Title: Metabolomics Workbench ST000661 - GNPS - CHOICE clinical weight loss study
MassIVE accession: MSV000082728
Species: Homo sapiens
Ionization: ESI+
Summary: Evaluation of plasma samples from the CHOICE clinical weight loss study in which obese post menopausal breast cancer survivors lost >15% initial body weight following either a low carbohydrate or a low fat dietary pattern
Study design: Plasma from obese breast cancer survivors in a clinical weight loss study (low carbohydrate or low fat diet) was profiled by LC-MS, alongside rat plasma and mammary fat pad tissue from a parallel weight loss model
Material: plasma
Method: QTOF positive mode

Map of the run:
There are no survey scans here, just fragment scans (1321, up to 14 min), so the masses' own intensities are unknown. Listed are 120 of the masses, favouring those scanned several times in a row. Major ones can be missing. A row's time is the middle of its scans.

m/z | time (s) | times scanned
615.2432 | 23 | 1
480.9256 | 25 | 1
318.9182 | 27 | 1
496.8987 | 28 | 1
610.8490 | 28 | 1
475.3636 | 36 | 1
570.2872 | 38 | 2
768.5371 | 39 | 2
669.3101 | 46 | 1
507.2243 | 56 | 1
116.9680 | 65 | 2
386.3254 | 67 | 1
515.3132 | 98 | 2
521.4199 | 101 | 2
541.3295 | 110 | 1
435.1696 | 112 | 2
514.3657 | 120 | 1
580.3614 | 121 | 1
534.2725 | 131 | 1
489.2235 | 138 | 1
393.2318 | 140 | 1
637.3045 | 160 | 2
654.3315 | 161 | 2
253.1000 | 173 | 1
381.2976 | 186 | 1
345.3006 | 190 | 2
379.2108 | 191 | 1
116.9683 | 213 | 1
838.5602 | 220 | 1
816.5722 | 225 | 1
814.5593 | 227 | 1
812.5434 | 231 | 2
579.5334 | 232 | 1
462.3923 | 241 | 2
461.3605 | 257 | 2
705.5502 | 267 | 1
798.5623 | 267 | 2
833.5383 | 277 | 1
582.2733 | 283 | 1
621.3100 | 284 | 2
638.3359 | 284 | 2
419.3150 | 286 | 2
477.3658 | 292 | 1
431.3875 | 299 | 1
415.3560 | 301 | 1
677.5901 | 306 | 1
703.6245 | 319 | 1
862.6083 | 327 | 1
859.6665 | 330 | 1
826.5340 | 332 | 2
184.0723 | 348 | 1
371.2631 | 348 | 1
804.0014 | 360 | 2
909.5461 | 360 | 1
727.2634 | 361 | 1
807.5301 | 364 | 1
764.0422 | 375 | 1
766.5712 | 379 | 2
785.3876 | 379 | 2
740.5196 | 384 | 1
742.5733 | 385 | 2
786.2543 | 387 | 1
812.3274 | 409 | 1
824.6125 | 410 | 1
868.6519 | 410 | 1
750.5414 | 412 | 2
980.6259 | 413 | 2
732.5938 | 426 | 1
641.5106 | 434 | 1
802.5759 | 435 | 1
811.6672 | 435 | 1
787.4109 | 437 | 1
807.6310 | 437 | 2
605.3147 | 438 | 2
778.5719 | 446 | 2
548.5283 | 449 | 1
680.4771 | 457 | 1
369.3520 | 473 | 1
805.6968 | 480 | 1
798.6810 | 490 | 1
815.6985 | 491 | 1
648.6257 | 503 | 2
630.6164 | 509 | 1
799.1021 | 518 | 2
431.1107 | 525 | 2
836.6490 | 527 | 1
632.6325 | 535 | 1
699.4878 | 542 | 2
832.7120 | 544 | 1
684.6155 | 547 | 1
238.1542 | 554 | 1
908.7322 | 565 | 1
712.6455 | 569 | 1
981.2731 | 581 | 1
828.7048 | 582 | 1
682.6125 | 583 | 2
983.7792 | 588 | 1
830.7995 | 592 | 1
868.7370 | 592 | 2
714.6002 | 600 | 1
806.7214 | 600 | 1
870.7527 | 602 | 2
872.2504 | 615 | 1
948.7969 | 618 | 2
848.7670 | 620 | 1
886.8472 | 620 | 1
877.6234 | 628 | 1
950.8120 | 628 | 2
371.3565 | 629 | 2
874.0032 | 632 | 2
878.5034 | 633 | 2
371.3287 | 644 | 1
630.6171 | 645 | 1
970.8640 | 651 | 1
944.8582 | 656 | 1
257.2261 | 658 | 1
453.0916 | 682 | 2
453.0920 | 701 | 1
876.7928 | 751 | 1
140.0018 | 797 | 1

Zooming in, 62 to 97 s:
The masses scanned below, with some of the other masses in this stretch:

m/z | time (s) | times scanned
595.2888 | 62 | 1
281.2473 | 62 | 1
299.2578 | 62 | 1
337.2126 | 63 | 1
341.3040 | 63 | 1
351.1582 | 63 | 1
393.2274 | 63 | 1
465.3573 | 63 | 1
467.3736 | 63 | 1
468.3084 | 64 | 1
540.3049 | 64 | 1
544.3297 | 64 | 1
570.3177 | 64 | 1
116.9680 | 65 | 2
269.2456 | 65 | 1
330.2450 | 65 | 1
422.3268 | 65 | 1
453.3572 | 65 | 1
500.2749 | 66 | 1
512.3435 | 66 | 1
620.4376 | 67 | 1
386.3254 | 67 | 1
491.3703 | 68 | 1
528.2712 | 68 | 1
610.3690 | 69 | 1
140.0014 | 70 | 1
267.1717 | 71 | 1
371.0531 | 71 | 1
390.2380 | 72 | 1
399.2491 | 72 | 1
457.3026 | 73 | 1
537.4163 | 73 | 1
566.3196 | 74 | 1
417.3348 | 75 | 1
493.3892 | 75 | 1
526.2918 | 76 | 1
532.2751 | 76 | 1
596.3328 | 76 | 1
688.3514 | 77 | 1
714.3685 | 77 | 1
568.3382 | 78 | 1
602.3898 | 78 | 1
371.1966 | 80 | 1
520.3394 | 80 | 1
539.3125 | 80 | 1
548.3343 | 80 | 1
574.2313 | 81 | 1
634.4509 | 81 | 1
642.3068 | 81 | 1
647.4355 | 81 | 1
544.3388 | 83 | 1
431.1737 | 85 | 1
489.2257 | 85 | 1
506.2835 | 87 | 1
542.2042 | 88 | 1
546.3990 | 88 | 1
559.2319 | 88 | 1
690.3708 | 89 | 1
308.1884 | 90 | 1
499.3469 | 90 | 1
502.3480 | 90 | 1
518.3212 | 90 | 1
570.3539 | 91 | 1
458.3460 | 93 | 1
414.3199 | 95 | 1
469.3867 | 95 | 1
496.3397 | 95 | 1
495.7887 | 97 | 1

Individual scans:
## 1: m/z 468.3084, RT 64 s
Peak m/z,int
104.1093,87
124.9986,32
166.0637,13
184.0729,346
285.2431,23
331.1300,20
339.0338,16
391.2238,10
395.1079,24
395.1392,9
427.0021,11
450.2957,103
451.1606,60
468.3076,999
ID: Lipid LPC 14:0 (C22H46NO7P, [M+H]+), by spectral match.
Fragment ions: 184.0729 C5H15NO4P+; 285.2431 C17H33O3+; 391.2238 C19H36O6P+; 450.2957 C22H45NO6P+ (loss of H2O); 468.3076 precursor

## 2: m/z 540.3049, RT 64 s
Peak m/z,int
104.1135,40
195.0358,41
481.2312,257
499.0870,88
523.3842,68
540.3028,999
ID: A weak lead: LPC 18:3, C26H48NO7P, [M+Na]+. This ion alone may not settle the call. (p = 0.67).
Fragment ions: 481.2312 C23H39NaO7P+ (loss of C3H9N); 540.3028 precursor

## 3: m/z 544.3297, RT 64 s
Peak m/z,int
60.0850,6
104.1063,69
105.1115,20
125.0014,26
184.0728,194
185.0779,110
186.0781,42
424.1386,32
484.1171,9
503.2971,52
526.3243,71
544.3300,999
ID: Ion formula probably C28H49NO7P+. What was isolated is the M+2 isotope of that ion.

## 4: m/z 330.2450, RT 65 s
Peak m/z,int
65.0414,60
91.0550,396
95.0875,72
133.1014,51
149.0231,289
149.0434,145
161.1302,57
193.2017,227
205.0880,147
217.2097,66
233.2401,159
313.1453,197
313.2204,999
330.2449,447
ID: Neutral losses: NH3 to 313.2204. Fragments with one fitting formula: 133.1014 C10H13+, 91.0550 C7H7+. Often a marker: 91.0550 (benzyl or tropylium); isomers are possible. Formula candidates: C18H36NO2S+ 0.14.

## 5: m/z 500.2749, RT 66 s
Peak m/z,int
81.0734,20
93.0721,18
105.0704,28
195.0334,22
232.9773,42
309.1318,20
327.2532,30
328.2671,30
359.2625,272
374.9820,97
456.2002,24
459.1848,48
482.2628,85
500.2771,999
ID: Ion formula probably C25H43NO7P+. A better scan would help confirm this.

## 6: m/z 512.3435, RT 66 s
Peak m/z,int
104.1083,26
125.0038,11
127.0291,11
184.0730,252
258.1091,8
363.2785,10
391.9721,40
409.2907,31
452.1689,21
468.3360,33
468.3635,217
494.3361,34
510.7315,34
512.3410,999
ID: Neutral losses: H2O to 494.3361. Fragments with one fitting formula: 104.1083 C5H14NO+.

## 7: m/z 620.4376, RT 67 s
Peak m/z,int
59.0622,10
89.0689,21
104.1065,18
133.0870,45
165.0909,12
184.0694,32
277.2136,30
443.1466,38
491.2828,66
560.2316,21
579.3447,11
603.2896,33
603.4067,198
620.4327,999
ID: Tentatively Igepal CA, CC(C)(C)CC(C)(C)c1ccc(OCCOCCOCCOCCOCCOCCOCCOCCOCCO)cc1 (C32H58O10, [M+NH4]+). A better scan would help confirm this. (p = 0.53).
Fragment ions: 133.0870 C6H13O3+; 165.0909 C10H13O2+; 491.2828 C24H43O10+; 603.4067 C32H59O10+ (loss of NH3); 620.4327 precursor
Possible structures for C32H58O10 [M+NH4]+ (probability): 53% Igepal CA, CC(C)(C)CC(C)(C)c1ccc(OCCOCCOCCOCCOCCOCCOCCOCCOCCO)cc1; 12% CCCCCCCCc1ccc(OCCOCCOCCOCCOCCOCCOCCOCCOCCO)cc1; 35% not listed

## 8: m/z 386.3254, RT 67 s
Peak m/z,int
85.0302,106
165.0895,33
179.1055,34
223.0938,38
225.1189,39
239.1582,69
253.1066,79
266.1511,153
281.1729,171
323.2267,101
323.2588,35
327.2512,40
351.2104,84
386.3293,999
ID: Ion formula probably C22H44NO4+. A better scan would help confirm this.

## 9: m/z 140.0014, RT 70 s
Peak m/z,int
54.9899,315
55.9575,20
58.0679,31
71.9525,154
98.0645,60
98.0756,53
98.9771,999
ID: Reads as inorganic or metal-containing ion. (p = 0.80)

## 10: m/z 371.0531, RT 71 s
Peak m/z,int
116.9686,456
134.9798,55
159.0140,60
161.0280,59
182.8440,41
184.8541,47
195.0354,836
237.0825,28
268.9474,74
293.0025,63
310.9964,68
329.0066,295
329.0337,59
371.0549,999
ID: Reads as metal adduct ion. (p = 0.78)

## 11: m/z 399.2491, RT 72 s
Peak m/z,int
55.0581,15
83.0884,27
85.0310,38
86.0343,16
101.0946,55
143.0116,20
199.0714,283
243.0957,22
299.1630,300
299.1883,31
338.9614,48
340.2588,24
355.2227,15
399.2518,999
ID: Ion formula probably C18H40O7P+. A better scan would help confirm this.

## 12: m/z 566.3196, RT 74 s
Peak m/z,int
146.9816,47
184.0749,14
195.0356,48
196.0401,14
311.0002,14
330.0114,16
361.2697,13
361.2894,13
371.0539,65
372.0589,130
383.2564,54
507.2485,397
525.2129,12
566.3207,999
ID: Likely formula C28H50NO7P ([M+Na]+, ion C28H50NNaO7P+). (p = 0.97).
Fragment ions: 146.9816 C2H5NaO4P+; 507.2485 C25H41NaO7P+ (loss of C3H9N); 566.3207 precursor

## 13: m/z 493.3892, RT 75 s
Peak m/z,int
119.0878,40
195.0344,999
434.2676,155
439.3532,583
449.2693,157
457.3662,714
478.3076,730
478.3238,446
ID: Ion formula C30H53O5+; adduct and structure open. A better scan would help confirm this.

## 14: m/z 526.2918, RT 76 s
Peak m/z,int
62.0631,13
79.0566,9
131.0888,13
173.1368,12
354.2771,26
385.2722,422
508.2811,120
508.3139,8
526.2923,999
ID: Lipid: LPE 22:6 (C27H44NO7P, [M+H]+). Double-bond position and branching are not determined.
Fragment ions: 508.2811 C27H43NO6P+ (loss of H2O); 526.2923 precursor

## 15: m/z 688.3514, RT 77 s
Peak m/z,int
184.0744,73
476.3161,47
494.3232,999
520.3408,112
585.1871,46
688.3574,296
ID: Formula candidates: C33H54NO14+ 0.25.

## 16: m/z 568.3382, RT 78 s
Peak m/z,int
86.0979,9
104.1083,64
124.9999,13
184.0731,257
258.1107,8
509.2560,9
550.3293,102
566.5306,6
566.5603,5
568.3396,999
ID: Lipid: LPC 22:6 (C30H50NO7P, [M+H]+).
Fragment ions: 104.1083 C5H14NO+; 124.9999 C2H6O4P+; 184.0731 C5H15NO4P+; 550.3293 C30H49NO6P+ (loss of H2O); 568.3396 precursor

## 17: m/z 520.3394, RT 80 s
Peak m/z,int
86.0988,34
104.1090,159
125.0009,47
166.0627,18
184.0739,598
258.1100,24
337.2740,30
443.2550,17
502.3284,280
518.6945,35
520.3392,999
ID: Ion formula C26H51NO7P+; adduct and structure open. (p = 1.00). Likely class: Glycerophospholipids.
Fragment ions: 125.0009 C2H6O4P+; 184.0739 C5H15NO4P+; 258.1100 C8H21NO6P+; 337.2740 C21H37O3+; 502.3284 C26H49NO6P+ (loss of H2O); 520.3392 precursor

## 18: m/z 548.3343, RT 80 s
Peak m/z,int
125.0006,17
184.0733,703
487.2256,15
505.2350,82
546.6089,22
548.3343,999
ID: Ion formula probably C27H51NO8P+. (p = 0.82).
Fragment ions: 184.0733 C5H15NO4P+; 548.3343 precursor

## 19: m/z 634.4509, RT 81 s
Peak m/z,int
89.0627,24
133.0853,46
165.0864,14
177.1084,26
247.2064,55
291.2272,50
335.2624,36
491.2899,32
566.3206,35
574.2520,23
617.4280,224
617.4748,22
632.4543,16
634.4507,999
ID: Tentatively Nonoxynol-9, CCCCCCCCCc1ccc(OCCOCCOCCOCCOCCOCCOCCOCCOCCO)cc1 (C33H60O10, [M+NH4]+). (p = 0.63). Likely class: Phenol ethers.
Fragment ions: 133.0853 C6H13O3+; 247.2064 C17H27O+; 335.2624 C24H33N+•; 617.4280 C33H61O10+ (loss of NH3); 634.4507 precursor
Possible structures for C33H60O10 [M+NH4]+ (probability): 63% Nonoxynol-9, CCCCCCCCCc1ccc(OCCOCCOCCOCCOCCOCCOCCOCCOCCO)cc1; 7% CCC(C)CCC(CC)c1ccc(OCCOCCOCCOCCOCCOCCOCCOCCOCCO)cc1; 6% CCC(C)CC(C)(CC)c1ccc(OCCOCCOCCOCCOCCOCCOCCOCCOCCO)cc1; 4% CCCCCCC(C)(C)c1ccc(OCCOCCOCCOCCOCCOCCOCCOCCOCCO)cc1; 20% not listed

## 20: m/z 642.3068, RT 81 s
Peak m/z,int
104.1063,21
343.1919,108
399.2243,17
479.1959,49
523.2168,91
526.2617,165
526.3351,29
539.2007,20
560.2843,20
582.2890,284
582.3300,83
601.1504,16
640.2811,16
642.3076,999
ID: Neutral losses: C2H4O2 to 582.2890. Fragments with one fitting formula: 104.1063 C5H14NO+.

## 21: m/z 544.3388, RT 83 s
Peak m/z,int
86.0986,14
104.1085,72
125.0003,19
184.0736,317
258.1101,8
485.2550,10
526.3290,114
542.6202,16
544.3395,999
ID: Lipid: LPC 20:4 (C28H50NO7P, [M+H]+).
Fragment ions: 125.0003 C2H6O4P+; 184.0736 C5H15NO4P+; 526.3290 C28H49NO6P+ (loss of H2O); 544.3395 precursor

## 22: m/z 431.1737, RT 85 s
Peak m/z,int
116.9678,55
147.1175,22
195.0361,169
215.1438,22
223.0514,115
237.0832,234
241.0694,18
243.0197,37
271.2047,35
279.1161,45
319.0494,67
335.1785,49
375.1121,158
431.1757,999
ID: Neutral losses: C4H8 to 375.1121. Fragments with one fitting formula: 147.1175 C11H15+.

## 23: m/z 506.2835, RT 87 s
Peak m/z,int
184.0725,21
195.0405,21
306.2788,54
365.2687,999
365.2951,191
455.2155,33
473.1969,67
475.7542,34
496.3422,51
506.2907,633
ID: Ion formula probably C24H45NO8P+. (p = 0.72). Likely class: Glycerophospholipids.
Fragment ions: 306.2788 C20H36NO+; 365.2687 C22H37O4+; 506.2907 precursor

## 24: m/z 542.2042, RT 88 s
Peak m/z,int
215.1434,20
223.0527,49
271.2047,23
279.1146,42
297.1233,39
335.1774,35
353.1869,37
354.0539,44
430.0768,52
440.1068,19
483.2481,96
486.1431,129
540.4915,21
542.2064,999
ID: Neutral losses: C4H8 to 486.1431.

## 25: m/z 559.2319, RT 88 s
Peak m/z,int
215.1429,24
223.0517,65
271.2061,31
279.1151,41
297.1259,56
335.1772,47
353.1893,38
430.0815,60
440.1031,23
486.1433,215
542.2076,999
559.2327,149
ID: Neutral losses: NH3 to 542.2076. Formula candidates: C34H31N4O4+ 0.38.

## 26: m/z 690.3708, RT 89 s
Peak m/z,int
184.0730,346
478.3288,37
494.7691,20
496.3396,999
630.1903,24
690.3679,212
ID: Formula candidates: C30H62NO12P2+ 0.23.

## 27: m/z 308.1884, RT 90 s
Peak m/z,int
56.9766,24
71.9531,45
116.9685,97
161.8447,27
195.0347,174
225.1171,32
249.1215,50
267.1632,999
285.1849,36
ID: Formula candidates: C14H30NO4S+ 0.19.

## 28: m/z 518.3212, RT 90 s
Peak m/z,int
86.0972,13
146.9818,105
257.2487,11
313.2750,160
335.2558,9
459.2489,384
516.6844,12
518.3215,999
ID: A weak lead: LPC 16:0, C24H50NO7P, [M+Na]+. (p = 0.64).
Fragment ions: 146.9818 C2H5NaO4P+; 313.2750 C19H37O3+; 459.2489 C21H41NaO7P+ (loss of C3H9N); 518.3215 precursor

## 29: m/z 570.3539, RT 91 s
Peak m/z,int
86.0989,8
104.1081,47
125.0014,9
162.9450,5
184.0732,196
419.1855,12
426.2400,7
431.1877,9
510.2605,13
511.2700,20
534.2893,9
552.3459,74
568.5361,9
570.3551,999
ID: Lipid: LPC 22:5 (C30H52NO7P, [M+H]+).
Fragment ions: 104.1081 C5H14NO+; 184.0732 C5H15NO4P+; 552.3459 C30H51NO6P+ (loss of H2O); 570.3551 precursor

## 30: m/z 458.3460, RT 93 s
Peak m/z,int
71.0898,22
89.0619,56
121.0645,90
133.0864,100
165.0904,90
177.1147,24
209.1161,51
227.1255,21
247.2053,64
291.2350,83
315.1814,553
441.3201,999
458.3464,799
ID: Likely formula C25H44O6 ([M+NH4]+, ion C25H48NO6+). (p = 0.99). Likely class: Benzene and substituted derivatives.
Fragment ions: 121.0645 C8H9O+; 165.0904 C10H13O2+; 209.1161 C12H17O3+; 247.2053 C17H27O+; 315.1814 C16H27O6+; 441.3201 C25H45O6+ (loss of NH3); 458.3464 precursor
Possible structures for C25H44O6 [M+NH4]+ (probability): 50% CCCCCCC(C)(C)c1ccc(OCCOCCOCCOCCOCCO)cc1; 6% CCCCCCCCCc1ccc(OCCOCCOCCOCCOCCO)cc1; 4% CCC(C)CCC(CC)c1ccc(OCCOCCOCCOCCOCCO)cc1; 4% CCCCCC(C)(CC)c1ccc(OCCOCCOCCOCCOCCO)cc1; 36% not listed

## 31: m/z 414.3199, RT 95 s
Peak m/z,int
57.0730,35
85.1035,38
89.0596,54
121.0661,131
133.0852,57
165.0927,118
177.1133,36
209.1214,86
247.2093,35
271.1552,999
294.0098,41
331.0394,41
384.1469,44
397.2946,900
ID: Neutral losses: NH3 to 397.2946. Formula candidates: C23H44NO5+ 0.86. Assuming C23H44NO5+: fragments: 397.2946 C23H41O5+, 271.1552 C14H23O5+, 121.0661 C8H9O+.

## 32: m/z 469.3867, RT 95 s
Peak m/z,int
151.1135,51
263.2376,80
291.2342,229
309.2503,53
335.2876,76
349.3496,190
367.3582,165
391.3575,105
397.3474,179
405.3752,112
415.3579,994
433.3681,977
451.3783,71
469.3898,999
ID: Likely formula C28H52O5 ([M+H]+, ion C28H53O5+). (p = 0.85).
Fragment ions: 263.2376 C18H31O+; 367.3582 C24H47O2+; 391.3575 C26H47O2+ (loss of C2H6O3); 397.3474 C28H45O+; 405.3752 C27H49O2+ (loss of CH2O2 + H2O); 415.3579 C28H47O2+ (loss of 3 H2O); 433.3681 C28H49O3+ (loss of 2 H2O); 451.3783 C28H51O4+ (loss of H2O); 469.3898 precursor

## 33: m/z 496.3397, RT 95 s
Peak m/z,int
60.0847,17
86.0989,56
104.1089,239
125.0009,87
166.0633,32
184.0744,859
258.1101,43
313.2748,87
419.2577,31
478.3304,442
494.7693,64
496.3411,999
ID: C24H50NO7P, seen as [M+H]+: LPC 16:0. Class: lysophosphatidylcholine.
Fragment ions: 125.0009 C2H6O4P+; 166.0633 C5H13NO3P+; 184.0744 C5H15NO4P+; 258.1101 C8H21NO6P+; 313.2748 C19H37O3+; 419.2577 C21H40O6P+; 478.3304 C24H49NO6P+ (loss of H2O); 496.3411 precursor

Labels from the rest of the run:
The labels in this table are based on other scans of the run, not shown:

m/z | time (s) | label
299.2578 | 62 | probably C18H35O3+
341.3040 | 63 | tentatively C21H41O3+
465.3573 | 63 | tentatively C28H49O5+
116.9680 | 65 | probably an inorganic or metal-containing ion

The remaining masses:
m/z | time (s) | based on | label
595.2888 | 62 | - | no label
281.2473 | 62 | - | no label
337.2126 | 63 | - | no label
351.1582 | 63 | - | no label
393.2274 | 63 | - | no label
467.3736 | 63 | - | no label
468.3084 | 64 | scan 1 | putatively LPC 14:0, C22H46NO7P [M+H]+
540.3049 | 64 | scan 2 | tentatively LPC 18:3, C26H48NO7P [M+Na]+
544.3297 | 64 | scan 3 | perhaps an isotope peak of C28H49NO7P+
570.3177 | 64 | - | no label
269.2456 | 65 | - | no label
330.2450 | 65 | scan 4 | no label
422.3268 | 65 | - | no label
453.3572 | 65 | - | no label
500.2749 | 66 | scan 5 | tentatively C25H43NO7P+
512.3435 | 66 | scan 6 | no label
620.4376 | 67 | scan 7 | tentatively Igepal CA, C32H58O10 [M+NH4]+, usually a lab contaminant
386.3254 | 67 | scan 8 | tentatively C22H44NO4+
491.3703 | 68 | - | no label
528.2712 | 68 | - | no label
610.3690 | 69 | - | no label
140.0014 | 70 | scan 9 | probably an inorganic or metal-containing ion
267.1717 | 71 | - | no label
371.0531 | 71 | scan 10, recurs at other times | probably a metal adduct ion (perhaps background, or a peak's tail)
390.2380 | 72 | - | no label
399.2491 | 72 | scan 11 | tentatively C18H40O7P+
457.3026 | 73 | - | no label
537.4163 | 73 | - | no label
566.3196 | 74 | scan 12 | probably C28H50NO7P [M+Na]+
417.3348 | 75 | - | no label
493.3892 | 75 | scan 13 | probably C30H53O5+
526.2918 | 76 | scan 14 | LPE 22:6, C27H44NO7P [M+H]+
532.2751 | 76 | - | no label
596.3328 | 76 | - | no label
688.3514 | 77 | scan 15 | no label
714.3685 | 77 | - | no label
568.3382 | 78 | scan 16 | LPC 22:6, C30H50NO7P [M+H]+
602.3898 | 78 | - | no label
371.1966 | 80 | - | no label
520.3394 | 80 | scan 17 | C26H51NO7P+
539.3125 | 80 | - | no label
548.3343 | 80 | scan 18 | tentatively C27H51NO8P+
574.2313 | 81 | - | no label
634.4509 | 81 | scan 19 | tentatively Nonoxynol-9, C33H60O10 [M+NH4]+, usually a lab contaminant
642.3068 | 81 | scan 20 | no label
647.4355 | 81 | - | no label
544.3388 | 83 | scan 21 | LPC 20:4, C28H50NO7P [M+H]+
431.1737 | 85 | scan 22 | no label
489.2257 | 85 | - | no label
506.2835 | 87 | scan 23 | tentatively C24H45NO8P+
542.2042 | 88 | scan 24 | no label
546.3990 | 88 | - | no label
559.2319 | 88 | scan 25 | no label
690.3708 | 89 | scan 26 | no label
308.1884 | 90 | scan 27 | no label
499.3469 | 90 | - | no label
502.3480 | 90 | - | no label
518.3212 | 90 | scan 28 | tentatively LPC 16:0, C24H50NO7P [M+Na]+
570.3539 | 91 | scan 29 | LPC 22:5, C30H52NO7P [M+H]+
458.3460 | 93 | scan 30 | probably C25H44O6 [M+NH4]+
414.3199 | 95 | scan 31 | no label
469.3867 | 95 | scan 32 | probably C28H52O5 [M+H]+
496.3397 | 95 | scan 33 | putatively LPC 16:0, C24H50NO7P [M+H]+
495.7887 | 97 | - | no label